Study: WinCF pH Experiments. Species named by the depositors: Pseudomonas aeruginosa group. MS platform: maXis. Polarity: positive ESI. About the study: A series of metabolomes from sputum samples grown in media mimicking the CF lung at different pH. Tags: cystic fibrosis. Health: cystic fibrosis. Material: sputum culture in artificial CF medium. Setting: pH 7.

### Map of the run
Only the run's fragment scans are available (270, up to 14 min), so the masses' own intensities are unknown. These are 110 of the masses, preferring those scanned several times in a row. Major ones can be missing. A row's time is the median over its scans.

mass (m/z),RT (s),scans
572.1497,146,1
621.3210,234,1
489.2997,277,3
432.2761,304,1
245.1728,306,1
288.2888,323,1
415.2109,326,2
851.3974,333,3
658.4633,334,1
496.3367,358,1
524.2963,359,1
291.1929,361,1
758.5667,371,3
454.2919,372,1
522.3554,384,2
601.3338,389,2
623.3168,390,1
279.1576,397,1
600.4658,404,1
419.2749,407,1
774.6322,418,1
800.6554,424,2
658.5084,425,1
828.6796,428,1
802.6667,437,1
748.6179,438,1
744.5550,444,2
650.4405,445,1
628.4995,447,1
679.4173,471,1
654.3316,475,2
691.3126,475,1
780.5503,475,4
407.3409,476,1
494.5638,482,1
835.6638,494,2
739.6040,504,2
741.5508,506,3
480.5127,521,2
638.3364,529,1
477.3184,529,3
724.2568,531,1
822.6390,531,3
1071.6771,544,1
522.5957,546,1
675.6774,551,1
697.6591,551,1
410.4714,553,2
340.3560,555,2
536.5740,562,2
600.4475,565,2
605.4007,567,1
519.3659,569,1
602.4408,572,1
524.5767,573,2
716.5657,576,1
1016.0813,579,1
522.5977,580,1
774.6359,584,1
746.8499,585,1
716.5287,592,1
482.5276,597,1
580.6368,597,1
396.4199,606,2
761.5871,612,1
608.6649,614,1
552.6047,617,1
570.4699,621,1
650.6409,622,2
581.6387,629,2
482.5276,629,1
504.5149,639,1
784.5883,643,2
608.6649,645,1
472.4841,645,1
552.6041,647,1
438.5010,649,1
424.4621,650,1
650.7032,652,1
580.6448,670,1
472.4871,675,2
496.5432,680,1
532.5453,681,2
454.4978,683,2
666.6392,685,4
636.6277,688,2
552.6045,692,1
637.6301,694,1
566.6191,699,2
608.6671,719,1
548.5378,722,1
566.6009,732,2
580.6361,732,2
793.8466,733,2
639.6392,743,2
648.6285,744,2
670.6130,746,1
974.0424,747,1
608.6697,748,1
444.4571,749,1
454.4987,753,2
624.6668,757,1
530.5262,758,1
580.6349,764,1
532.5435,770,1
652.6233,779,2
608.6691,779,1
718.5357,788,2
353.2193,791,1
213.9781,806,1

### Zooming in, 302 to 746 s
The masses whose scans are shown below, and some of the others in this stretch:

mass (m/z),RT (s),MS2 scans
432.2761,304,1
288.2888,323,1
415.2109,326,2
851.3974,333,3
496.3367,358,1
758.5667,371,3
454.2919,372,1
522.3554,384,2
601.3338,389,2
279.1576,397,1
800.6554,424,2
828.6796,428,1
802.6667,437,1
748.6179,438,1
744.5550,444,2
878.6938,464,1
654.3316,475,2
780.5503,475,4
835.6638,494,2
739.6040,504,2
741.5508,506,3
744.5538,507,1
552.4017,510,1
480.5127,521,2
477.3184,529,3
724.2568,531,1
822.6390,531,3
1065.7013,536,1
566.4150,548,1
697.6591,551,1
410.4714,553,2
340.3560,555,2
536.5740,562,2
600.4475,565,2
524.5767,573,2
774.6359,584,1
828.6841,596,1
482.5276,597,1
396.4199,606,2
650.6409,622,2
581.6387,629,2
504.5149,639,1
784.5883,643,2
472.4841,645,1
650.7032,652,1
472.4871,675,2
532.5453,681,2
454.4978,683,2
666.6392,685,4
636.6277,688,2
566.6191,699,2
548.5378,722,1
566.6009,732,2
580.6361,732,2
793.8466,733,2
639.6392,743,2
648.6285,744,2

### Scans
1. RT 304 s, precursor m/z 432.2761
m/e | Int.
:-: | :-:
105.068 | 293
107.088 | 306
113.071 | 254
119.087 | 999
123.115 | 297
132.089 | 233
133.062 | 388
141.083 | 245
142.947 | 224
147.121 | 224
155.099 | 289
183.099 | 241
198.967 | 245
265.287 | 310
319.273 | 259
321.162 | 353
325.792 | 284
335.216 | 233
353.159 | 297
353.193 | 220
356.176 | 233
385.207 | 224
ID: By mass alone: 113.071 C5H9N2O+. No formula scored well. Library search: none.

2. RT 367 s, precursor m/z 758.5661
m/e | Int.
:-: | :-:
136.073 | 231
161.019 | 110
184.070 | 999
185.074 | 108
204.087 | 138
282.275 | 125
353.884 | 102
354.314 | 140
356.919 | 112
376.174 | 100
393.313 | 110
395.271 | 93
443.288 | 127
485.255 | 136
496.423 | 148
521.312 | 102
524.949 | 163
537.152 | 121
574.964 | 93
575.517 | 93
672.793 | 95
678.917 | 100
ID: Ion formula C42H81NO8P+; adduct and structure open. This scan alone may not settle the call.

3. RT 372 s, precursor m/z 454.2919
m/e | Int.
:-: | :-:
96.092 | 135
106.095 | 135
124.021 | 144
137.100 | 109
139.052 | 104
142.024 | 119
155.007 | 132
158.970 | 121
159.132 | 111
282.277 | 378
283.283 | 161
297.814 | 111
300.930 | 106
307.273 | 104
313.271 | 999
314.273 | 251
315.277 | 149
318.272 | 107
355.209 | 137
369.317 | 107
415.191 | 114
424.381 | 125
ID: Fragments are those of a lysophosphatidylethanolamine. Mass fits LPE 16:0, C21H44NO7P, as [M+H]+.
Peak assignments:
- 139.052: C4H12O3P+
- 158.970: CH4O7P+
- 313.271: C19H37O3+

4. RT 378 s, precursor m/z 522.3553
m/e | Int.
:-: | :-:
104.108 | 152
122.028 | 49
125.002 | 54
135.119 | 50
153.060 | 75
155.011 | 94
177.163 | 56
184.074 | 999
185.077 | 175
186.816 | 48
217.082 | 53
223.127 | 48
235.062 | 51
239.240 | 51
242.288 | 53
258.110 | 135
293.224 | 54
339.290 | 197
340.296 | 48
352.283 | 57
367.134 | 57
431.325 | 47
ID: Lipid: LPC 18:1 (C26H52NO7P, [M+H]+). Double-bond position and branching are not determined.
Peak assignments:
- 104.108: C5H14NO+
- 155.011: C3H8O5P+
- 177.163: C13H21+
- 184.074: C5H15NO4P+
- 217.082: C6H18O6P+
- 258.110: C8H21NO6P+
- 293.224: C15H34O3P+
- 339.290: C21H39O3+
- 352.283: C21H38NO3+

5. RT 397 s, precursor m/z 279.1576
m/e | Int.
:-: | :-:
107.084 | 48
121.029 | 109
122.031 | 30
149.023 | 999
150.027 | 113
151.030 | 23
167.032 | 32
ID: Likely formula C16H22O4 ([M+H]+, ion C16H23O4+).
Peak assignments:
- 107.084: C8H11+
- 121.029: C7H5O2+
- 149.023: C8H5O3+
Candidates for C16H22O4 [M+H]+, with the chance of each:
- Diisobutyl phthalate, CC(C)COC(=O)c1ccccc1C(=O)OCC(C)C, p=9%
- Dibutyl phthalate, CCCCOC(=O)c1ccccc1C(=O)OCCCC, p=7%
- Octyl hydrogen phthalate, CCCCCCCCOC(=O)c1ccccc1C(=O)O, p=6%
- other, p=78%

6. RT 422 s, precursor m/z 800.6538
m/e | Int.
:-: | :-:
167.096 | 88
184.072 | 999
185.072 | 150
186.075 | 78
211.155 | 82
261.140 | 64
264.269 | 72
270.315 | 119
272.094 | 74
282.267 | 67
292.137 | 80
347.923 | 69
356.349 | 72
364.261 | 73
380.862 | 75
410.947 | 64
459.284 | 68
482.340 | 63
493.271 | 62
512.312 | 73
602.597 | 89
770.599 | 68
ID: Level 3: PC O-38:2 | C46H90NO7P | [M+H]+. Sum composition; the individual chains are not resolved.
Peak assignments:
- 184.072: C5H15NO4P+
- 264.269: C18H34N+
- 270.315: C18H40N+
- 459.284: C24H44O6P+

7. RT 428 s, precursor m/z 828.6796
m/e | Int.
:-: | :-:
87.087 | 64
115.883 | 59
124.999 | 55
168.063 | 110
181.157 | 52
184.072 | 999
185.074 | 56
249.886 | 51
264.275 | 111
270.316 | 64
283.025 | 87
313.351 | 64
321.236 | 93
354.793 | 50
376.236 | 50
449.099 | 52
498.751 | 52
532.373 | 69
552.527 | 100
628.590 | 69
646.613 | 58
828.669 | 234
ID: [M+H]+ of PC O-40:2, C48H94NO7P (rule-based lipid annotation). Sum composition; the individual chains are not resolved.
Peak assignments:
- 124.999: C2H6O4P+
- 270.316: C18H40N+
- 532.373: C28H55NO6P+
- 646.613: C42H80NO3+

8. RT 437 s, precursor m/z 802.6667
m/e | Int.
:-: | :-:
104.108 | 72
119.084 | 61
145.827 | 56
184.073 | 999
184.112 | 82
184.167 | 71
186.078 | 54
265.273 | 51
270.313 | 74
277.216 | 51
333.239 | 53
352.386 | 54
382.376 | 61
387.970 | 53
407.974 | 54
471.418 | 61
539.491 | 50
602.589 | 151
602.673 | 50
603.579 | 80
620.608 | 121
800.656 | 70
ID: Level 3: PC O-38:1 | C46H92NO7P | [M+H]+. Only the total of carbons and double bonds is known.
Peak assignments:
- 184.073: C5H15NO4P+
- 184.112: C13H14N+
- 277.216: C18H29O2+
- 602.589: C40H76NO2+

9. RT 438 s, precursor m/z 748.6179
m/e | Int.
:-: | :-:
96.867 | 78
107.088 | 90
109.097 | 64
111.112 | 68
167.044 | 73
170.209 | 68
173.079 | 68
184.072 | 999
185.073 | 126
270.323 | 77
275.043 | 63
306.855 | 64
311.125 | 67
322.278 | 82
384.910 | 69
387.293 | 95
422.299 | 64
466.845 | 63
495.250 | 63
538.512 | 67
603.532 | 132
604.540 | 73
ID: Level 3: PC O-34:0 | C42H86NO7P | [M+H]+. Sum composition; the individual chains are not resolved.
Peak assignments:
- 311.125: C12H24O7P+
- 603.532: C39H71O4+
- 604.540: C35H75NO4P+

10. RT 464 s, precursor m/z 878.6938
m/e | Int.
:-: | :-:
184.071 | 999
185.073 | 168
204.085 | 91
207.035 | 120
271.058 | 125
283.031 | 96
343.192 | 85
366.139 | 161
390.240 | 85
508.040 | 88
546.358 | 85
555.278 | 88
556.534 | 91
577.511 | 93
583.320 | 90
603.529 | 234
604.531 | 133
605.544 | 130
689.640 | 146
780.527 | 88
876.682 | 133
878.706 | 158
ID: Ion formula probably C52H97NO7P+. This scan alone may not settle the call.

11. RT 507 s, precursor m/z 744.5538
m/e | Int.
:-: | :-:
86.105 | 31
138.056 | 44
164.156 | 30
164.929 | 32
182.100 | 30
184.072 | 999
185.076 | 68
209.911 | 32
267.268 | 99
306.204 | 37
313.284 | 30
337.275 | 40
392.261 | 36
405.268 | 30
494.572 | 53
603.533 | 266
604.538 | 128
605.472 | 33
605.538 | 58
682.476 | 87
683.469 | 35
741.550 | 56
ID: Ion formula C41H79NO8P+; adduct and structure open. Class: Glycerophospholipids.
Peak assignments:
- 184.072: C5H15NO4P+
- 267.268: C18H35O+
- 603.533: C39H71O4+
- 682.476: C38H69NO7P+

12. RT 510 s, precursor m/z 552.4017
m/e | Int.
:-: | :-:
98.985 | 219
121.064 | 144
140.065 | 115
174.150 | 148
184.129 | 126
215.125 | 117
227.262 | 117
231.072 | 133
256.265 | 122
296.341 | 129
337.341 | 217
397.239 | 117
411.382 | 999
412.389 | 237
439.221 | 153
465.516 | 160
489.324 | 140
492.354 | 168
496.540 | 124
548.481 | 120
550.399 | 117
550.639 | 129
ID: Fragments are those of a lysophosphatidylethanolamine. Mass fits LPE 23:0, C28H58NO7P, as [M+H]+. The spectrum gives chain length, not branching or attachment site.
Peak assignments:
- 121.064: C8H9O+
- 411.382: C26H51O3+

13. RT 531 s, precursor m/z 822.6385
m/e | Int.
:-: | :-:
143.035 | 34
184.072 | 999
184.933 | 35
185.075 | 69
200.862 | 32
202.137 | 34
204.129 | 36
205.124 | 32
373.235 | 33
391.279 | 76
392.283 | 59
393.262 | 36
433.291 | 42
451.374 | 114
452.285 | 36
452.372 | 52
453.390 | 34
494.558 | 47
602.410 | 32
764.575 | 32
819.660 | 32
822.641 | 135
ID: Level 3: PC O-40:5 | C48H88NO7P | [M+H]+.
Peak assignments:
- 184.072: C5H15NO4P+
- 433.291: C33H37+
- 452.372: C27H50NO4+
- 822.641: C48H89NO7P+ precursor

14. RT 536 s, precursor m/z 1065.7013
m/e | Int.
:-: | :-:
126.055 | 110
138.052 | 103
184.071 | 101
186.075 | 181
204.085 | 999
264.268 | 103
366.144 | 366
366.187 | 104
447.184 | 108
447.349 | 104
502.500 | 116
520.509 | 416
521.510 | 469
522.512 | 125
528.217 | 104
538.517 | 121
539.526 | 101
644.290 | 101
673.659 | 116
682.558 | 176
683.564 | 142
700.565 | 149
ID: Ion formula probably C54H101N2O18+. Class: Sphingolipids.
Peak assignments:
- 126.055: C6H8NO2+
- 186.075: C8H12NO4+
- 204.085: C8H14NO5+
- 264.268: C18H34N+
- 366.187: C26H24NO+
- 502.500: C34H64NO+
- 644.290: C27H48O17+•
- 673.659: C44H85N2O2+
- 682.558: C40H76NO7+
- 700.565: C44H76O6+•
Candidates for C54H100N2O18 [M+H]+, with the chance of each:
- GA2 d18:1/16:0, CCCCCCCCCCCCCC=CC(O)C(COC1OC(CO)C(OC2OC(CO)C(OC3OC(CO)C(O)C(O)C3NC(C)=O)C(O)C2O)C(O)C1O)NC(=O)CCCCCCCCCCCCCCC, p=15%
- CCCCCCCCCCCCCC=CC(O)C(COC1OC(CO)C(OC2OC(CO)C(O)C(OC3OC(CO)C(O)C(O)C3NC(C)=O)C2O)C(O)C1O)NC(=O)CCCCCCCCCCCCCCC, p=12%
- GA2 d18:0/16:1, CCCCCCCCCC=CCCCCC(=O)NC(COC1OC(CO)C(OC2OC(CO)C(OC3OC(CO)C(O)C(O)C3NC(C)=O)C(O)C2O)C(O)C1O)C(O)CCCCCCCCCCCCCCC, p=12%
- GA2 d20:0/14:1, CCCCC=CCCCCCCCC(=O)NC(COC1OC(CO)C(OC2OC(CO)C(OC3OC(CO)C(O)C(O)C3NC(C)=O)C(O)C2O)C(O)C1O)C(O)CCCCCCCCCCCCCCCCC, p=6%
- other, p=55%

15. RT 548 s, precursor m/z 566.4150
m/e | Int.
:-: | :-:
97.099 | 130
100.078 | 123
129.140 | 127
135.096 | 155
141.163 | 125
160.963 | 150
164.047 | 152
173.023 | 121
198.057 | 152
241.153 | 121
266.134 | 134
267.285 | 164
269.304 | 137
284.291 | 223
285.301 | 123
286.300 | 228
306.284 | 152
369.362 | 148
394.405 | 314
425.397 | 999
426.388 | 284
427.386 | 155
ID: Level 3: LPE 24:0 | C29H60NO7P | [M+H]+. Branching and the place of the chain on the backbone are not determined.
Peak assignments:
- 141.163: C10H21+
- 160.963: C4H2O5P+
- 164.047: C5H11NO3P+
- 394.405: C26H52NO+
- 425.397: C27H53O3+

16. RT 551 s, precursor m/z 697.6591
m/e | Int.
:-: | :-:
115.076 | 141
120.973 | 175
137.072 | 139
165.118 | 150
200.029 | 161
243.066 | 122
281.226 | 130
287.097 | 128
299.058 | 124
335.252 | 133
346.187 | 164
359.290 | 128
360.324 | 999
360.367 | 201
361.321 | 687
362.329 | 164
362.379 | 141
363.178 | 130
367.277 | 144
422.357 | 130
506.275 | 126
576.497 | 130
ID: Ion formula C44H86N2NaO2+; adduct and structure open. This ion alone may not settle the call.

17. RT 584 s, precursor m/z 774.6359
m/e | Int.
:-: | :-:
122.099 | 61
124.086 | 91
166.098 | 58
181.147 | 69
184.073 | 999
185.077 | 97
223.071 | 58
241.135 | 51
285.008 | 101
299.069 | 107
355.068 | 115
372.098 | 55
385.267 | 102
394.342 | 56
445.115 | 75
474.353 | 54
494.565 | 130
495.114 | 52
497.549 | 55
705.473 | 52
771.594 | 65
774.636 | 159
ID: [M+H]+ of PC O-36:1, C44H88NO7P (rule-based lipid annotation). Only the total of carbons and double bonds is known.
Peak assignments:
- 184.073: C5H15NO4P+
- 223.071: C8H16O5P+
- 394.342: C21H49NO3P+
- 494.565: C34H72N+
- 774.636: C44H89NO7P+ precursor

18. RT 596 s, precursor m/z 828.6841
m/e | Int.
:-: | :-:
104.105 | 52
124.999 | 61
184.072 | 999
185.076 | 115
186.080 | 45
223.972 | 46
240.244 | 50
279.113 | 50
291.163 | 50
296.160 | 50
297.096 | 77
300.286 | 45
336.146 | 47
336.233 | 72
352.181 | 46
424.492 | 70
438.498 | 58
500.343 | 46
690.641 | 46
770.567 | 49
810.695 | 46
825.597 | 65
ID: [M+H]+ of PC O-40:2, C48H94NO7P (rule-based lipid annotation).
Peak assignments:
- 124.999: C2H6O4P+
- 184.072: C5H15NO4P+
- 279.113: C15H20O3P+
- 296.160: C12H27NO5P+
- 336.233: C23H30NO+
- 690.641: C44H84NO4+

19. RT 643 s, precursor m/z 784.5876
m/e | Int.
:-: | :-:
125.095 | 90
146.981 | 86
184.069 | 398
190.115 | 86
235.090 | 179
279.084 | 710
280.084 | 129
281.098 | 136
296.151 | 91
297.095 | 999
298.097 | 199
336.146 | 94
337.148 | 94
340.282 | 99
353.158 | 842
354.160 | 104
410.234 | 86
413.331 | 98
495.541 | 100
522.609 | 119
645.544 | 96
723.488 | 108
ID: Ion formula probably C44H83NO8P+.

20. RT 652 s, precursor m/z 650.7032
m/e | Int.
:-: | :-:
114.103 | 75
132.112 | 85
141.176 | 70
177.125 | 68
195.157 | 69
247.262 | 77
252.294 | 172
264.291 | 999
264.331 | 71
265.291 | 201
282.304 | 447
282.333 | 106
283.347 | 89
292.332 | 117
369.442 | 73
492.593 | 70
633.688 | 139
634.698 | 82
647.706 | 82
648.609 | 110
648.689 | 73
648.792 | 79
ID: By mass alone: 132.112 C5H14N3O+. No formula scored well. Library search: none.

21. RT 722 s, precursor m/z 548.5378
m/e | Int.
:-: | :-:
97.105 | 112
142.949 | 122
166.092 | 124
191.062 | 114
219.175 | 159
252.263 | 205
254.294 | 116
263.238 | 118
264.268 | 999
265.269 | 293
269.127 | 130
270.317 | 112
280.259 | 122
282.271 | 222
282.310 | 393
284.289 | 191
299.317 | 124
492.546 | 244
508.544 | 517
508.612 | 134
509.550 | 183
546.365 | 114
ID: Level 3: Cer 18:1;O2/18:0 | C36H71NO3 | [M+H-H2O]+.
Peak assignments:
- 219.175: C15H23O+
- 263.238: C18H31O+
- 264.268: C18H34N+
- 270.317: C18H40N+
- 492.546: C34H70N+ (loss of C2O2)

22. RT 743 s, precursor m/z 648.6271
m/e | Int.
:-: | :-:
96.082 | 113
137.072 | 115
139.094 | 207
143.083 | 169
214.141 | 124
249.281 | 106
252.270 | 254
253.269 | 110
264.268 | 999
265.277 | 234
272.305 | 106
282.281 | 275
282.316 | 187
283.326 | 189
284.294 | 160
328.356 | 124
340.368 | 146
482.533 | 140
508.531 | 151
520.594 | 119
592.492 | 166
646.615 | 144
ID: Lipid: Cer 18:1;O2/24:1 (C42H81NO3, [M+H]+).
Peak assignments:
- 264.268: C18H34N+
- 282.281: C18H36NO+
- 282.316: C19H40N+
- 284.294: C18H38NO+
- 328.356: C21H46NO+

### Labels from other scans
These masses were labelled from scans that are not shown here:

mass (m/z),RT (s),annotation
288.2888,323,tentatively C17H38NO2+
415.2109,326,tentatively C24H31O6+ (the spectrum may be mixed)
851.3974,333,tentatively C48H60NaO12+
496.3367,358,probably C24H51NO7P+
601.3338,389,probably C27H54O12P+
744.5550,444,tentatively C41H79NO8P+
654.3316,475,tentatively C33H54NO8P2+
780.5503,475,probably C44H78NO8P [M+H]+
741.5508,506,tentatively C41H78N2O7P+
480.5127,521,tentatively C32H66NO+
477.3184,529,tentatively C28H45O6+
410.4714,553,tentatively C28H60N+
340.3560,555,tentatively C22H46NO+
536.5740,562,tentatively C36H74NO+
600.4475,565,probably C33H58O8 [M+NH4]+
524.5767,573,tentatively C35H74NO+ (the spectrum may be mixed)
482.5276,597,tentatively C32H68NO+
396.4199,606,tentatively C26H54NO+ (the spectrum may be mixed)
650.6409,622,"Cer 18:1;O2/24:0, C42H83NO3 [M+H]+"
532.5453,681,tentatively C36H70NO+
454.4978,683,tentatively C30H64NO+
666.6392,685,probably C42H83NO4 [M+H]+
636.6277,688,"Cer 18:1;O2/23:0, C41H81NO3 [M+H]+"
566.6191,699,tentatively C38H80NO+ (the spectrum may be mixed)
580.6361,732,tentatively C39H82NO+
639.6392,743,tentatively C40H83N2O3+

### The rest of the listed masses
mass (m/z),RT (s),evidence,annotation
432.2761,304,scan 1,unassigned
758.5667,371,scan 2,probably C42H81NO8P+
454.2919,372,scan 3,"LPE 16:0, C21H44NO7P [M+H]+"
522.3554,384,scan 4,"LPC 18:1, C26H52NO7P [M+H]+"
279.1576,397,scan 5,probably C16H22O4 [M+H]+
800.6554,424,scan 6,"PC O-38:2, C46H90NO7P [M+H]+"
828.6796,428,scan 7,"PC O-40:2, C48H94NO7P [M+H]+"
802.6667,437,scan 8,"PC O-38:1, C46H92NO7P [M+H]+"
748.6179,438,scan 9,"PC O-34:0, C42H86NO7P [M+H]+"
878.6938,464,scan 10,tentatively C52H97NO7P+
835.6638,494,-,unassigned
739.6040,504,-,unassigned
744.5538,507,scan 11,C41H79NO8P+
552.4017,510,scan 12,"LPE 23:0, C28H58NO7P [M+H]+"
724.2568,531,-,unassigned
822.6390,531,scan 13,"PC O-40:5, C48H88NO7P [M+H]+"
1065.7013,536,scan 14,tentatively C54H101N2O18+
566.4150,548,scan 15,"LPE 24:0, C29H60NO7P [M+H]+"
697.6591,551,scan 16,probably C44H86N2NaO2+
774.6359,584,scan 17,"PC O-36:1, C44H88NO7P [M+H]+"
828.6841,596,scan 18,"PC O-40:2, C48H94NO7P [M+H]+"
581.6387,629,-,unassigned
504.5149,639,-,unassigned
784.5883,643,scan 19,tentatively C44H83NO8P+
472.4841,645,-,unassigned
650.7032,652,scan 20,unassigned
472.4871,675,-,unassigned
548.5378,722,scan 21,"Cer 18:1;O2/18:0, C36H71NO3 [M+H-H2O]+"
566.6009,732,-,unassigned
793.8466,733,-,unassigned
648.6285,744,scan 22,"Cer 18:1;O2/24:1, C42H81NO3 [M+H]+"